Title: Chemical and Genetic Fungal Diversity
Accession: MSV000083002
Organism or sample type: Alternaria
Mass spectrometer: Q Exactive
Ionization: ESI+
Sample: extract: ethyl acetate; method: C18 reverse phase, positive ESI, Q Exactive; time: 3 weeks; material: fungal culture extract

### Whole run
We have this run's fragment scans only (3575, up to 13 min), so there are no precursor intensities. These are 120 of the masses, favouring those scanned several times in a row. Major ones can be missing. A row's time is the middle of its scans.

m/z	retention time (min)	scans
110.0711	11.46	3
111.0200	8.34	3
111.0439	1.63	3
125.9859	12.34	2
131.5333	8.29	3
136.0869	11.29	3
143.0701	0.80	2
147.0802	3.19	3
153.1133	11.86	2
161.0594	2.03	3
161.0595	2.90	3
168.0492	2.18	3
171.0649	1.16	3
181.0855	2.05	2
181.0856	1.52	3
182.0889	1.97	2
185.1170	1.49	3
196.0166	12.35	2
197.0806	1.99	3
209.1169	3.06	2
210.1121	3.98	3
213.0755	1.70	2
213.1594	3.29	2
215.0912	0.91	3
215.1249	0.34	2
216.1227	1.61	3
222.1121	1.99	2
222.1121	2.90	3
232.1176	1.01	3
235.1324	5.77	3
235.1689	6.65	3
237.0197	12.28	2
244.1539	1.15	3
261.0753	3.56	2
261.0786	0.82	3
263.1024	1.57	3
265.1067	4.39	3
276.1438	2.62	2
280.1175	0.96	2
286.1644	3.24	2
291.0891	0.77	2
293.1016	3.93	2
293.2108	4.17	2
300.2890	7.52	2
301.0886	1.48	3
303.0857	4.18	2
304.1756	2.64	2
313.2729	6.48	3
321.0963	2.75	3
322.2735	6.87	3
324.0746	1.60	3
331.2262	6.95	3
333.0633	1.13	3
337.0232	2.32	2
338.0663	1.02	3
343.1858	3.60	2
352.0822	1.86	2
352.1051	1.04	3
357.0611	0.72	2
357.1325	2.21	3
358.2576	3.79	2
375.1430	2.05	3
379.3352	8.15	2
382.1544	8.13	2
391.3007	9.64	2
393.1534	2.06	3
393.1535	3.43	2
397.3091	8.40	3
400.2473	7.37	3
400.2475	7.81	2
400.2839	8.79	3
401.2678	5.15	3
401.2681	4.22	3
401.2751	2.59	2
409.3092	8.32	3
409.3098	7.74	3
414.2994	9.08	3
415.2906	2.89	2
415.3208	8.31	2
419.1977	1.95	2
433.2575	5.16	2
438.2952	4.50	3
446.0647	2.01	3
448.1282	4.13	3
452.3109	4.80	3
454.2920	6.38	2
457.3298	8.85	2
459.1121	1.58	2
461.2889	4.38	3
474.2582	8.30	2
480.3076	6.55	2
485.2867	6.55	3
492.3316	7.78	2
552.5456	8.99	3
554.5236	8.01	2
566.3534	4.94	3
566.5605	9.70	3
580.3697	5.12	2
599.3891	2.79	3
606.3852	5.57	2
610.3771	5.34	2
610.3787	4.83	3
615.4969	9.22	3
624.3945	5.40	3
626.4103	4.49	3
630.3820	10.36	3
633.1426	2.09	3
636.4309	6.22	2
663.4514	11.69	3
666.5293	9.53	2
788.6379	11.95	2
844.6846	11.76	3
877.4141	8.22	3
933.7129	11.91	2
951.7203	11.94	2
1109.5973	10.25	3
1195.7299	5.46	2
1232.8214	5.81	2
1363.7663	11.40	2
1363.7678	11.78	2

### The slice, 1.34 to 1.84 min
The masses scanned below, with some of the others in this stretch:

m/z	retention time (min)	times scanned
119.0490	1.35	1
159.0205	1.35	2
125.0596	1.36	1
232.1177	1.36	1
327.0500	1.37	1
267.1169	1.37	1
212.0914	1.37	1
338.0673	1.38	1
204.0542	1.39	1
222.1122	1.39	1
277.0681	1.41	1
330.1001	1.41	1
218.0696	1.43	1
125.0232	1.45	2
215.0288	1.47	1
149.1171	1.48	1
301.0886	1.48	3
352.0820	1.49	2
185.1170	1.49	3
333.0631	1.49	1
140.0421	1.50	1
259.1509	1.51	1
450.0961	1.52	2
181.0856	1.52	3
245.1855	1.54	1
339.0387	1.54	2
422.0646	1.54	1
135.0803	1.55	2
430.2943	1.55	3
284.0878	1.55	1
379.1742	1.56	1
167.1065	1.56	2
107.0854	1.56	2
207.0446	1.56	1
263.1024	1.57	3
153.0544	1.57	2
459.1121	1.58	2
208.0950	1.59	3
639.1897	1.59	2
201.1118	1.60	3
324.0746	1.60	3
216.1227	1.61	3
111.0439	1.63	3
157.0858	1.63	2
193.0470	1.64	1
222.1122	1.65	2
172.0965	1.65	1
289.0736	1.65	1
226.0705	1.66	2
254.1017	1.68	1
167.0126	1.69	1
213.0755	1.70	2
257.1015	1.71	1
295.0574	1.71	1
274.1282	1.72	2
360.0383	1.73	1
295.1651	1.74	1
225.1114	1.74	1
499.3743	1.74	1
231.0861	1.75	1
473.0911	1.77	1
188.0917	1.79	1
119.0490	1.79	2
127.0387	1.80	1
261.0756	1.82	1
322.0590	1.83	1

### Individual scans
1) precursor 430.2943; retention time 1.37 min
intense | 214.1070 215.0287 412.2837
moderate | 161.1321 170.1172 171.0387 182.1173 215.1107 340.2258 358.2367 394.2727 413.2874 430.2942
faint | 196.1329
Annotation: Likely CCC(C)c1c(O)c(C(=O)C2C3C(C)CC(C)CC3C=CC2C2(C)OC2C)c(O)n1C (C26H39NO4, [M+H]+).
Peak formulas, by exact mass: 161.1321 C12H17+ | 170.1172 C9H16NO2+ (piece *c1c(O)c(C(C)CC)n(C)c1O) | 182.1173 C10H16NO2+ | 196.1329 C11H18NO2+ | 214.1070 C10H16NO4+ | 340.2258 C22H30NO2+ (C4H10O2 lost) | 358.2367 C22H32NO3+ (piece *C1C=CC2CC(C)CC(C)C2C1C(=O)c1c(O)c(C(C)CC)n(C)c1O) | 394.2727 C26H36NO2+ (2 H2O lost) | 412.2837 C26H38NO3+ (H2O lost) | 430.2942 C26H40NO4+ (precursor)
Possible structures for C26H39NO4 [M+H]+ (probability): CCC(C)c1c(O)c(C(=O)C2C3C(C)CC(C)CC3C=CC2C2(C)OC2C)c(O)n1C, p=73% | C=C(C(C)O)C1C=CC2CC(C)CC(C)C2C1C(O)=C1C(=O)C(C(C)CC)N(C)C1=O, p=8% | CC1=CC2CC(C)CC(C)C2C(C(=O)C2=C(O)C(C(C)C)N(C)C2=O)C1C1(C)OC1C, p=3% | not listed, p=16%

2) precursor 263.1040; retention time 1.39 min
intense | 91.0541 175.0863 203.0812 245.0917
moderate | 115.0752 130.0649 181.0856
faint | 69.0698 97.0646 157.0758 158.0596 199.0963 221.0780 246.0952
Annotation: Small ions: 157.0758 C10H9N2+, 130.0649 C9H8N+, 115.0752 C6H11O2+, 97.0646 C6H9O+, 91.0541 C7H7+. Often a marker: 130.0649 (indole methylene), 91.0541 (benzyl or tropylium); isomers are possible. No confident formula. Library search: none.

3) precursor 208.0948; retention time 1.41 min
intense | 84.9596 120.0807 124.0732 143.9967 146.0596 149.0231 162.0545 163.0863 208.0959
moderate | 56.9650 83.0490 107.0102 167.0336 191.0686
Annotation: Neutral losses: NH3 to 191.0686. Small ions: 120.0807 C8H10N+, 83.0490 C5H7O+. Often a marker: 120.0807 (phenylalanine immonium); isomers are possible. No confident formula. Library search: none.

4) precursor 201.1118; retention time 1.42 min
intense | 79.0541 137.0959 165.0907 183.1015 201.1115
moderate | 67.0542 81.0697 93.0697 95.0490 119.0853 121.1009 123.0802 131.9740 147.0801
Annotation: Ion formula C10H17O4+; adduct and structure open.
Peak formulas, by exact mass: 67.0542 C5H7+ | 79.0541 C6H7+ | 81.0697 C6H9+ | 93.0697 C7H9+ | 95.0490 C6H7O+ | 119.0853 C9H11+ | 121.1009 C9H13+ (CH4O4 lost) | 123.0802 C8H11O+ (C2H6O3 lost) | 137.0959 C9H13O+ (CH2O2 + H2O lost) | 147.0801 C10H11O+ (3 H2O lost) | 165.0907 C10H13O2+ (2 H2O lost) | 183.1015 C10H15O3+ (H2O lost) | 201.1115 C10H17O4+ (precursor)

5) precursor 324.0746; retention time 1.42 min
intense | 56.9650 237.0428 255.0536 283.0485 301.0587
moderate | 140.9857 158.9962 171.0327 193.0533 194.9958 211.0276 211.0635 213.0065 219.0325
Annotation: Reads as metal adduct ion.

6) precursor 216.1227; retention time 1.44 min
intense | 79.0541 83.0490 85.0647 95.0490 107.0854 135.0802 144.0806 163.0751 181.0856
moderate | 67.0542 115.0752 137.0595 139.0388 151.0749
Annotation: Ion formula C10H18NO4+; adduct and structure open.
Peak formulas, by exact mass: 67.0542 C5H7+ | 79.0541 C6H7+ | 83.0490 C5H7O+ | 85.0647 C5H9O+ | 95.0490 C6H7O+ | 107.0854 C8H11+ | 115.0752 C6H11O2+ | 135.0802 C9H11O+ | 137.0595 C8H9O2+ | 139.0388 C7H7O3+ | 151.0749 C9H11O2+ | 163.0751 C10H11O2+ (2 H2O + NH3 lost) | 181.0856 C10H13O3+ (H2O + NH3 lost)

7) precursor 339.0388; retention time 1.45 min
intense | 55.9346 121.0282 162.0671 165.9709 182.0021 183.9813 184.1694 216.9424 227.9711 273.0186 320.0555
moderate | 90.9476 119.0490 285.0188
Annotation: Probably not a sample metabolite as such: iron adduct ion, FeC13H17NO6+.

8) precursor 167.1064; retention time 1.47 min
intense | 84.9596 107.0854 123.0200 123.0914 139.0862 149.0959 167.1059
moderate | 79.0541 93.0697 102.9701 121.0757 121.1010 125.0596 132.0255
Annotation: Best ion formula, uncertain: C10H15O2+. Some main peaks are unassigned, so the spectrum may be mixed.

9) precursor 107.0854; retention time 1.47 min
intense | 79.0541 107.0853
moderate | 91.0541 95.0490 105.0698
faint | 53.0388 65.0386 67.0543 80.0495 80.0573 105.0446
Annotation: Ion formula C8H11+; adduct and structure open.
Peak formulas, by exact mass: 53.0388 C4H5+ (C4H6 lost) | 65.0386 C5H5+ (C3H6 lost) | 79.0541 C6H7+ (C2H4 lost) | 91.0541 C7H7+ (CH4 lost) | 107.0853 C8H11+ (precursor)

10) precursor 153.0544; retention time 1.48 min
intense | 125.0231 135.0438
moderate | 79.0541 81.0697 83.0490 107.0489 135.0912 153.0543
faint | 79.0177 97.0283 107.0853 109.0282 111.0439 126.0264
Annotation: Ion formula C8H9O3+; adduct and structure open.
Peak formulas, by exact mass: 79.0541 C6H7+ (C2H2O3 lost) | 81.0697 C6H9+ (C2O3 lost) | 83.0490 C5H7O+ (C3H2O2 lost) | 97.0283 C5H5O2+ (C3H4O lost) | 107.0489 C7H7O+ (CH2O2 lost) | 109.0282 C6H5O2+ (C2H4O lost) | 125.0231 C6H5O3+ (C2H4 lost) | 135.0438 C8H7O2+ (H2O lost) | 153.0543 C8H9O3+ (precursor)

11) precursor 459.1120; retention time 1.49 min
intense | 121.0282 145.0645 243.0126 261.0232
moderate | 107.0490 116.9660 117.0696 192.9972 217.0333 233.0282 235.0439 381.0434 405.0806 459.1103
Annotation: Probably not a sample metabolite as such: calcium adduct ion, CaC14H26N3O10Na+.

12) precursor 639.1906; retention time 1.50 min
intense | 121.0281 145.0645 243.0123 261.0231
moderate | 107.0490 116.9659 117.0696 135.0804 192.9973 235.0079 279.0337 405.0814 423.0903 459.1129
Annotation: Small ions: 135.0804 C9H11O+, 117.0696 C9H9+, 107.0490 C7H7O+. No confident formula. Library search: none.

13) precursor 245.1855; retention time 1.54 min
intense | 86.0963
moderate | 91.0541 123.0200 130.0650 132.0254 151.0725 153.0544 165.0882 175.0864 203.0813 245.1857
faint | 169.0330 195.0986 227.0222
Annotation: Likely formula C12H24N2O3 ([M+H]+, ion C12H25N2O3+).
Peak formulas, by exact mass: 86.0963 C5H12N+ | 91.0541 C7H7+ | 130.0650 C9H8N+ | 245.1857 C12H25N2O3+ (precursor)
Possible structures for C12H24N2O3 [M+H]+ (probability): Isoleucylisoleucine, CCC(C)C(N)C(=O)NC(C(=O)O)C(C)CC, p=9% | H-Leu-Ile-OH, CCC(C)C(NC(=O)C(N)CC(C)C)C(=O)O, p=8% | Leucylleucine, CC(C)CC(N)C(=O)NC(CC(C)C)C(=O)O, p=7% | H-Ile-Leu-OH, CCC(C)C(N)C(=O)NC(CC(C)C)C(=O)O, p=5% | not listed, p=71%

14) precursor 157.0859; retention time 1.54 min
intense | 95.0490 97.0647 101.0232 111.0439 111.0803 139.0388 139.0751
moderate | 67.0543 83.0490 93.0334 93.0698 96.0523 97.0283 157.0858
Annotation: The ion is best explained as C8H13O3+.
Peak formulas, by exact mass: 67.0543 C5H7+ (C3H6O3 lost) | 83.0490 C5H7O+ (C3H6O2 lost) | 93.0334 C6H5O+ | 93.0698 C7H9+ (CH2O2 + H2O lost) | 95.0490 C6H7O+ (C2H6O2 lost) | 97.0283 C5H5O2+ (C3H8O lost) | 97.0647 C6H9O+ (C2H4O2 lost) | 101.0232 C4H5O3+ (C4H8 lost) | 111.0439 C6H7O2+ (C2H6O lost) | 111.0803 C7H11O+ (CH2O2 lost) | 139.0751 C8H11O2+ (H2O lost) | 157.0858 C8H13O3+ (precursor)

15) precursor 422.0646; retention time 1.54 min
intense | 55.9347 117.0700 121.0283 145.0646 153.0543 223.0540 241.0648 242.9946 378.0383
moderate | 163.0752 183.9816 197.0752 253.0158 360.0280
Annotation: Small ions: 153.0543 C8H9O3+, 117.0700 C9H9+. No confident formula. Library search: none.

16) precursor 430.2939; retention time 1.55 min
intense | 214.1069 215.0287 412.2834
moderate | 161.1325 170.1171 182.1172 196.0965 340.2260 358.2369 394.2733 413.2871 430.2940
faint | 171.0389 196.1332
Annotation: Likely CCC(C)c1c(O)c(C(=O)C2C3C(C)CC(C)CC3C=CC2C2(C)OC2C)c(O)n1C (C26H39NO4, [M+H]+).
Peak formulas, by exact mass: 161.1325 C12H17+ | 170.1171 C9H16NO2+ (piece *c1c(O)c(C(C)CC)n(C)c1O) | 182.1172 C10H16NO2+ | 196.0965 C10H14NO3+ (piece *C(=O)c1c(O)c(C(C)CC)n(C)c1O) | 196.1332 C11H18NO2+ | 214.1069 C10H16NO4+ | 340.2260 C22H30NO2+ (C4H10O2 lost) | 358.2369 C22H32NO3+ (piece *C1C=CC2CC(C)CC(C)C2C1C(=O)c1c(O)c(C(C)CC)n(C)c1O) | 394.2733 C26H36NO2+ (2 H2O lost) | 412.2834 C26H38NO3+ (H2O lost) | 430.2940 C26H40NO4+ (precursor)
Possible structures for C26H39NO4 [M+H]+ (probability): CCC(C)c1c(O)c(C(=O)C2C3C(C)CC(C)CC3C=CC2C2(C)OC2C)c(O)n1C, p=73% | C=C(C(C)O)C1C=CC2CC(C)CC(C)C2C1C(O)=C1C(=O)C(C(C)CC)N(C)C1=O, p=8% | CC1=CC2CC(C)CC(C)C2C(C(=O)C2=C(O)C(C(C)C)N(C)C2=O)C1C1(C)OC1C, p=3% | not listed, p=16%

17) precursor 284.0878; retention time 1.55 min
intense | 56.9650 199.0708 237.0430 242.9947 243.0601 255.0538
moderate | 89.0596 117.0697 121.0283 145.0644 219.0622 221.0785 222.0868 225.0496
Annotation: Small ions: 117.0697 C9H9+, 89.0596 C4H9O2+. Often a marker: 89.0596 (polyethylene glycol unit); isomers are possible. No confident formula. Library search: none.

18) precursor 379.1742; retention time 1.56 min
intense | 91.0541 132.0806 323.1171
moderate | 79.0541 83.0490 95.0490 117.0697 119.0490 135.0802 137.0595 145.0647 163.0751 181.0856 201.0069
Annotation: Best ion formula, uncertain: C20H27O7+.
Peak formulas, by exact mass: 79.0541 C6H7+ | 83.0490 C5H7O+ | 91.0541 C7H7+ | 95.0490 C6H7O+ | 117.0697 C9H9+ | 119.0490 C8H7O+ | 135.0802 C9H11O+ | 137.0595 C8H9O2+ | 145.0647 C10H9O+ | 163.0751 C10H11O2+ | 181.0856 C10H13O3+

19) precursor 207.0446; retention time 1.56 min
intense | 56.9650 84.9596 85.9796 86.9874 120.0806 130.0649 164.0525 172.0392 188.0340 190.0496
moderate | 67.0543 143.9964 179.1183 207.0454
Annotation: Probably not a sample metabolite as such: calcium adduct ion, CaC5H14N3OCl+.

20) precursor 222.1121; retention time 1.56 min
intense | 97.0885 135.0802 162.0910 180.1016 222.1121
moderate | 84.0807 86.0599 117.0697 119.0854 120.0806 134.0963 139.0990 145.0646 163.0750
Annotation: Ion formula C12H16NO3+; adduct and structure open.
Peak formulas, by exact mass: 84.0807 C5H10N+ | 86.0599 C4H8NO+ | 117.0697 C9H9+ | 119.0854 C9H11+ | 120.0806 C8H10N+ | 134.0963 C9H12N+ (C3H4O3 lost) | 135.0802 C9H11O+ (C3H5NO2 lost) | 145.0646 C10H9O+ (C2H7NO2 lost) | 162.0910 C10H12NO+ (C2H4O2 lost) | 163.0750 C10H11O2+ (C2H5NO lost) | 180.1016 C10H14NO2+ (C2H2O lost) | 222.1121 C12H16NO3+ (precursor)

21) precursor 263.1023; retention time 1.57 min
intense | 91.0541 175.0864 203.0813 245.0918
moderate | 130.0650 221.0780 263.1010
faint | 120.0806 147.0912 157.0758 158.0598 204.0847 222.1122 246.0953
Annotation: [M+H]+ of C13H14N2O4; a weak lead is O=C(O)CC1NC(=O)C(Cc2ccccc2)NC1=O or something close to it. Class: Carboxylic acids and derivatives.
Peak formulas, by exact mass: 91.0541 C7H7+ | 130.0650 C9H8N+ | 157.0758 C10H9N2+ | 175.0864 C10H11N2O+ (C3H4O3 lost) | 203.0813 C11H11N2O2+ (C2H4O2 lost) | 245.0918 C13H13N2O3+ (H2O lost) | 263.1010 C13H15N2O4+ (precursor)

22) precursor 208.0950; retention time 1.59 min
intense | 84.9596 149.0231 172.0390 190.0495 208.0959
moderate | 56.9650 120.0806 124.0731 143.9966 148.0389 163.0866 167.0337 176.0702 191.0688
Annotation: Neutral losses: NH3 to 191.0688. Small ions: 120.0806 C8H10N+. Often a marker: 120.0806 (phenylalanine immonium); isomers are possible. No confident formula. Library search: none.

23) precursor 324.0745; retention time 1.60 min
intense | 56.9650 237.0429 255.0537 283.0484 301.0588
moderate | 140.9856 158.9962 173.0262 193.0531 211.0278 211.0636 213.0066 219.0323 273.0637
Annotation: Reads as metal adduct ion.

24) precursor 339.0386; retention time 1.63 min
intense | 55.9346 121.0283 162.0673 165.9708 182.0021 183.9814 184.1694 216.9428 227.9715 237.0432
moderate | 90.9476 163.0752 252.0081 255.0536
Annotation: Probably not a sample metabolite as such: iron adduct ion, FeC13H17NO6+.

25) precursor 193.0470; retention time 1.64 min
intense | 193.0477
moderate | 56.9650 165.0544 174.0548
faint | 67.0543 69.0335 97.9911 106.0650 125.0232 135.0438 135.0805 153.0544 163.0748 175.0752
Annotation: Ion formula C8H10NaO4+; adduct and structure open. Another ion of the same compound would help confirm this.

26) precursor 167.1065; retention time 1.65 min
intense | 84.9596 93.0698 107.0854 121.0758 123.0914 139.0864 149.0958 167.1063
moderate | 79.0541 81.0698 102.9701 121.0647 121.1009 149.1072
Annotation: Ion formula C10H15O2+; adduct and structure open. A better scan would help confirm this.

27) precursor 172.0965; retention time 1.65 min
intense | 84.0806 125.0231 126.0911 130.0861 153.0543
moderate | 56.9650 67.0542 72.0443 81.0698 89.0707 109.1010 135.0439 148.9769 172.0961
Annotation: Likely formula C8H13NO3 ([M+H]+, ion C8H14NO3+).
Peak formulas, by exact mass: 67.0542 C5H7+ | 72.0443 C3H6NO+ | 81.0698 C6H9+ (C2H5NO3 lost) | 84.0806 C5H10N+ (C3H4O3 lost) | 126.0911 C7H12NO+ (CH2O2 lost) | 130.0861 C6H12NO2+ (C2H2O lost) | 172.0961 C8H14NO3+ (precursor)

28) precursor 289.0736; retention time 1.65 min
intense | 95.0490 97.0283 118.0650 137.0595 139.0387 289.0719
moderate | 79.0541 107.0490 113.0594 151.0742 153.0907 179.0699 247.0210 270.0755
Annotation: Small ions: 139.0387 C7H7O3+, 137.0595 C8H9O2+, 118.0650 C8H8N+, 113.0594 C6H9O2+, 107.0490 C7H7O+, 97.0283 C5H5O2+, 95.0490 C6H7O+, 79.0541 C6H7+. Candidate ion formulas, none certain: C15H14ClN2O2+, score 0.20. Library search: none.

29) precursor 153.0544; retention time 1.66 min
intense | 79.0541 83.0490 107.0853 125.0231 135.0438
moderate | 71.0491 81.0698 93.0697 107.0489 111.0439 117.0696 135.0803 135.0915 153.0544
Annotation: Ion formula C8H9O3+; adduct and structure open.
Peak formulas, by exact mass: 71.0491 C4H7O+ (C4H2O2 lost) | 79.0541 C6H7+ (C2H2O3 lost) | 81.0698 C6H9+ (C2O3 lost) | 83.0490 C5H7O+ (C3H2O2 lost) | 107.0489 C7H7O+ (CH2O2 lost) | 111.0439 C6H7O2+ (C2H2O lost) | 125.0231 C6H5O3+ (C2H4 lost) | 135.0438 C8H7O2+ (H2O lost) | 153.0544 C8H9O3+ (precursor)

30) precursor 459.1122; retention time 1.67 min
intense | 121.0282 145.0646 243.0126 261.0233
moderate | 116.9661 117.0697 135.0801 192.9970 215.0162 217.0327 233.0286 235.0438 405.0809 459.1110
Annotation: Probably not a sample metabolite as such: calcium adduct ion, CaC14H26N3O10Na+.

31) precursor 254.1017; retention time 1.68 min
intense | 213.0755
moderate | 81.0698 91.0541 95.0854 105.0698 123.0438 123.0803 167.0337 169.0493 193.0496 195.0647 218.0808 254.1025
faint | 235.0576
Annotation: Ion formula C12H16NO5+; adduct and structure open.
Peak formulas, by exact mass: 81.0698 C6H9+ | 91.0541 C7H7+ | 95.0854 C7H11+ | 105.0698 C8H9+ | 123.0438 C7H7O2+ | 123.0803 C8H11O+ | 167.0337 C8H7O4+ (C4H9NO lost) | 169.0493 C8H9O4+ (C4H7NO lost) | 193.0496 C10H9O4+ (C2H7NO lost) | 195.0647 C10H11O4+ (C2H5NO lost) | 213.0755 C10H13O5+ (C2H3N lost) | 218.0808 C12H12NO3+ (2 H2O lost) | 254.1025 C12H16NO5+ (precursor)

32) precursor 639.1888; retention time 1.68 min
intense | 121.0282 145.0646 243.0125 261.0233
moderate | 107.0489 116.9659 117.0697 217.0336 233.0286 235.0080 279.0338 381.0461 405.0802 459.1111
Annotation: Small ions: 117.0697 C9H9+, 107.0489 C7H7O+. Candidate ion formulas, none certain: C28H40NaO11S2+, score 0.09. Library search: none.

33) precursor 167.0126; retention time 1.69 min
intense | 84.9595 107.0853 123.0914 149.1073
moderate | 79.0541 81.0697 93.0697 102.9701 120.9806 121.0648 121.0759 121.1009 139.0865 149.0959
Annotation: Reads as inorganic or metal-containing ion. A better scan would help confirm this.

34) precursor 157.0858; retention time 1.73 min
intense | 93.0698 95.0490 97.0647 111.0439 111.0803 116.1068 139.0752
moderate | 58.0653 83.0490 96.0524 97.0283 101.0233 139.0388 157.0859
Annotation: Neutral losses: H2O to 139.0752, CH2O2 to 111.0803, C2H6O to 111.0439, C2H4O2 to 97.0647. Small ions: 139.0752 C8H11O2+, 111.0803 C7H11O+, 111.0439 C6H7O2+, 101.0233 C4H5O3+, 97.0647 C6H9O+, 97.0283 C5H5O2+, 95.0490 C6H7O+, 93.0698 C7H9+, 83.0490 C5H7O+. No confident formula. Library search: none.

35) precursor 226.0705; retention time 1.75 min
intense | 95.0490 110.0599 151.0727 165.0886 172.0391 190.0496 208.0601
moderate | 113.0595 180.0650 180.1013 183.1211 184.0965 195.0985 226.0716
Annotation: Likely formula C10H11NO5 ([M+H]+, ion C10H12NO5+).
Peak formulas, by exact mass: 95.0490 C6H7O+ | 110.0599 C6H8NO+ | 113.0595 C6H9O2+ | 172.0391 C10H6NO2+ (3 H2O lost) | 180.0650 C9H10NO3+ (CH2O2 lost) | 190.0496 C10H8NO3+ (2 H2O lost) | 208.0601 C10H10NO4+ (H2O lost) | 226.0716 C10H12NO5+ (precursor)
Possible structures for C10H11NO5 [M+H]+ (probability): O=C(O)CC(O)C(=O)Nc1ccccc1O (in silico), p=7% | O=C(CC(O)C(=O)O)Nc1ccccc1O (in silico), p=3% | not listed, p=90%

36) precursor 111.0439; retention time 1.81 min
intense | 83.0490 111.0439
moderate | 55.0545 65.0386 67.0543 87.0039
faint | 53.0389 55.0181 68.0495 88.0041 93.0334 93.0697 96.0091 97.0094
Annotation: Ion formula C6H7O2+; adduct and structure open.
Peak formulas, by exact mass: 55.0181 C3H3O+ (C3H4O lost) | 55.0545 C4H7+ (C2O2 lost) | 65.0386 C5H5+ (CH2O2 lost) | 67.0543 C5H7+ (CO2 lost) | 83.0490 C5H7O+ (CO lost) | 93.0334 C6H5O+ (H2O lost) | 111.0439 C6H7O2+ (precursor)

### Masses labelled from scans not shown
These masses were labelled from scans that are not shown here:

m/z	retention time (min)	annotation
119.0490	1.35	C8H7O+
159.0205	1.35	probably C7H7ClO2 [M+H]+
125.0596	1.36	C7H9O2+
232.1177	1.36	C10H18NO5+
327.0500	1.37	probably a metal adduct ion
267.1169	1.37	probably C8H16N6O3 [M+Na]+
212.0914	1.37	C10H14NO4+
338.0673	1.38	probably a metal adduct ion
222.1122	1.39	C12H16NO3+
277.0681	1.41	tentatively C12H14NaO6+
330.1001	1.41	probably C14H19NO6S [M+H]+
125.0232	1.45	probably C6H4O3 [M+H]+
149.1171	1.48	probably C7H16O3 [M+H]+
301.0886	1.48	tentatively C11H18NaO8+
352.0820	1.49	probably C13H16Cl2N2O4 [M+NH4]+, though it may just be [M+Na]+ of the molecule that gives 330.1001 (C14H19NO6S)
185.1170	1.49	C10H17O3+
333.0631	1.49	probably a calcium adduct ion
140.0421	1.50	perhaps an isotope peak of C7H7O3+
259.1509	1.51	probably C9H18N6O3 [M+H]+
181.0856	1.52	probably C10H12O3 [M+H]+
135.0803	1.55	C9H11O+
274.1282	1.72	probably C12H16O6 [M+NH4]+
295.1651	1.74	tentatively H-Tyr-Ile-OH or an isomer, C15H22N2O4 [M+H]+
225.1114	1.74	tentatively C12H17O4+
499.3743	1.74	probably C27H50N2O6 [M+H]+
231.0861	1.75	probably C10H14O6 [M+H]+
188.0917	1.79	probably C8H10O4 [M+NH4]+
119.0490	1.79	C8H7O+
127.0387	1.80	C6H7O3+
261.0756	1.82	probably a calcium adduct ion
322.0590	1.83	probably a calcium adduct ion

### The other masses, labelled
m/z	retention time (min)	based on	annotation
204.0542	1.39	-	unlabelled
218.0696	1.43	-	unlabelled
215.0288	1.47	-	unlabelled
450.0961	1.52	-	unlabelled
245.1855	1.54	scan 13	probably C12H24N2O3 [M+H]+
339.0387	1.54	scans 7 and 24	probably an iron adduct ion
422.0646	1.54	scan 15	unlabelled
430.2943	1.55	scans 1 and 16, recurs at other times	likely CCC(C)c1c(O)c(C(=O)C2C3C(C)CC(C)CC3C=CC2C2(C)OC2C)c(O)n1C, C26H39NO4 [M+H]+ (perhaps background, or a peak's tail)
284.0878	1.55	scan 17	unlabelled
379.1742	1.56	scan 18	tentatively C20H27O7+
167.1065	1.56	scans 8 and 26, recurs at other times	tentatively C10H15O2+ (the spectrum may be mixed) (perhaps background, or a peak's tail)
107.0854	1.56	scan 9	C8H11+
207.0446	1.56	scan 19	probably a calcium adduct ion
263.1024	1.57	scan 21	tentatively O=C(O)CC1NC(=O)C(Cc2ccccc2)NC1=O or an isomer, C13H14N2O4 [M+H]+
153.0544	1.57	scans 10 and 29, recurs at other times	C8H9O3+ (perhaps background, or a peak's tail)
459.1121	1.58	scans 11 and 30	probably a calcium adduct ion
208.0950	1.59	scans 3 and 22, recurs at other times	unlabelled (perhaps background, or a peak's tail)
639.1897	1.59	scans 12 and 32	unlabelled
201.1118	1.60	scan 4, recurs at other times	C10H17O4+ (perhaps background, or a peak's tail)
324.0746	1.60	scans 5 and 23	probably a metal adduct ion
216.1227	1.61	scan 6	C10H18NO4+
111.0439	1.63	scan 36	C6H7O2+
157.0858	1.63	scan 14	C8H13O3+
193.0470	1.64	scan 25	probably C8H10NaO4+
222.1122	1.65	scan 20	C12H16NO3+
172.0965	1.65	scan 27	probably C8H13NO3 [M+H]+
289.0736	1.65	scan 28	unlabelled
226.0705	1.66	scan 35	probably C10H11NO5 [M+H]+
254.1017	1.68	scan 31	C12H16NO5+
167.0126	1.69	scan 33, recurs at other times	probably an inorganic or metal-containing ion (perhaps background, or a peak's tail)
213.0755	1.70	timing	probably [M+H-H2O]+ of the molecule that gives 231.0861 (C10H14O6)
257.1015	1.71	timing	probably [M+H]+ of the molecule that gives 274.1282 (C12H16O6)
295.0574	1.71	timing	probably [M+K]+ of the molecule that gives 274.1282 (C12H16O6)
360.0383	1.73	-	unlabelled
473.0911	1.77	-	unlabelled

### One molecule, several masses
- At 1.72 min, 3 masses probably come from one molecule, C12H16O6: 274.1282 [M+NH4]+, 257.1015 [M+H]+ and 295.0574 [M+K]+.
- At 1.75 min, 2 masses probably come from one molecule, C10H14O6: 231.0861 [M+H]+ and 213.0755 [M+H-H2O]+.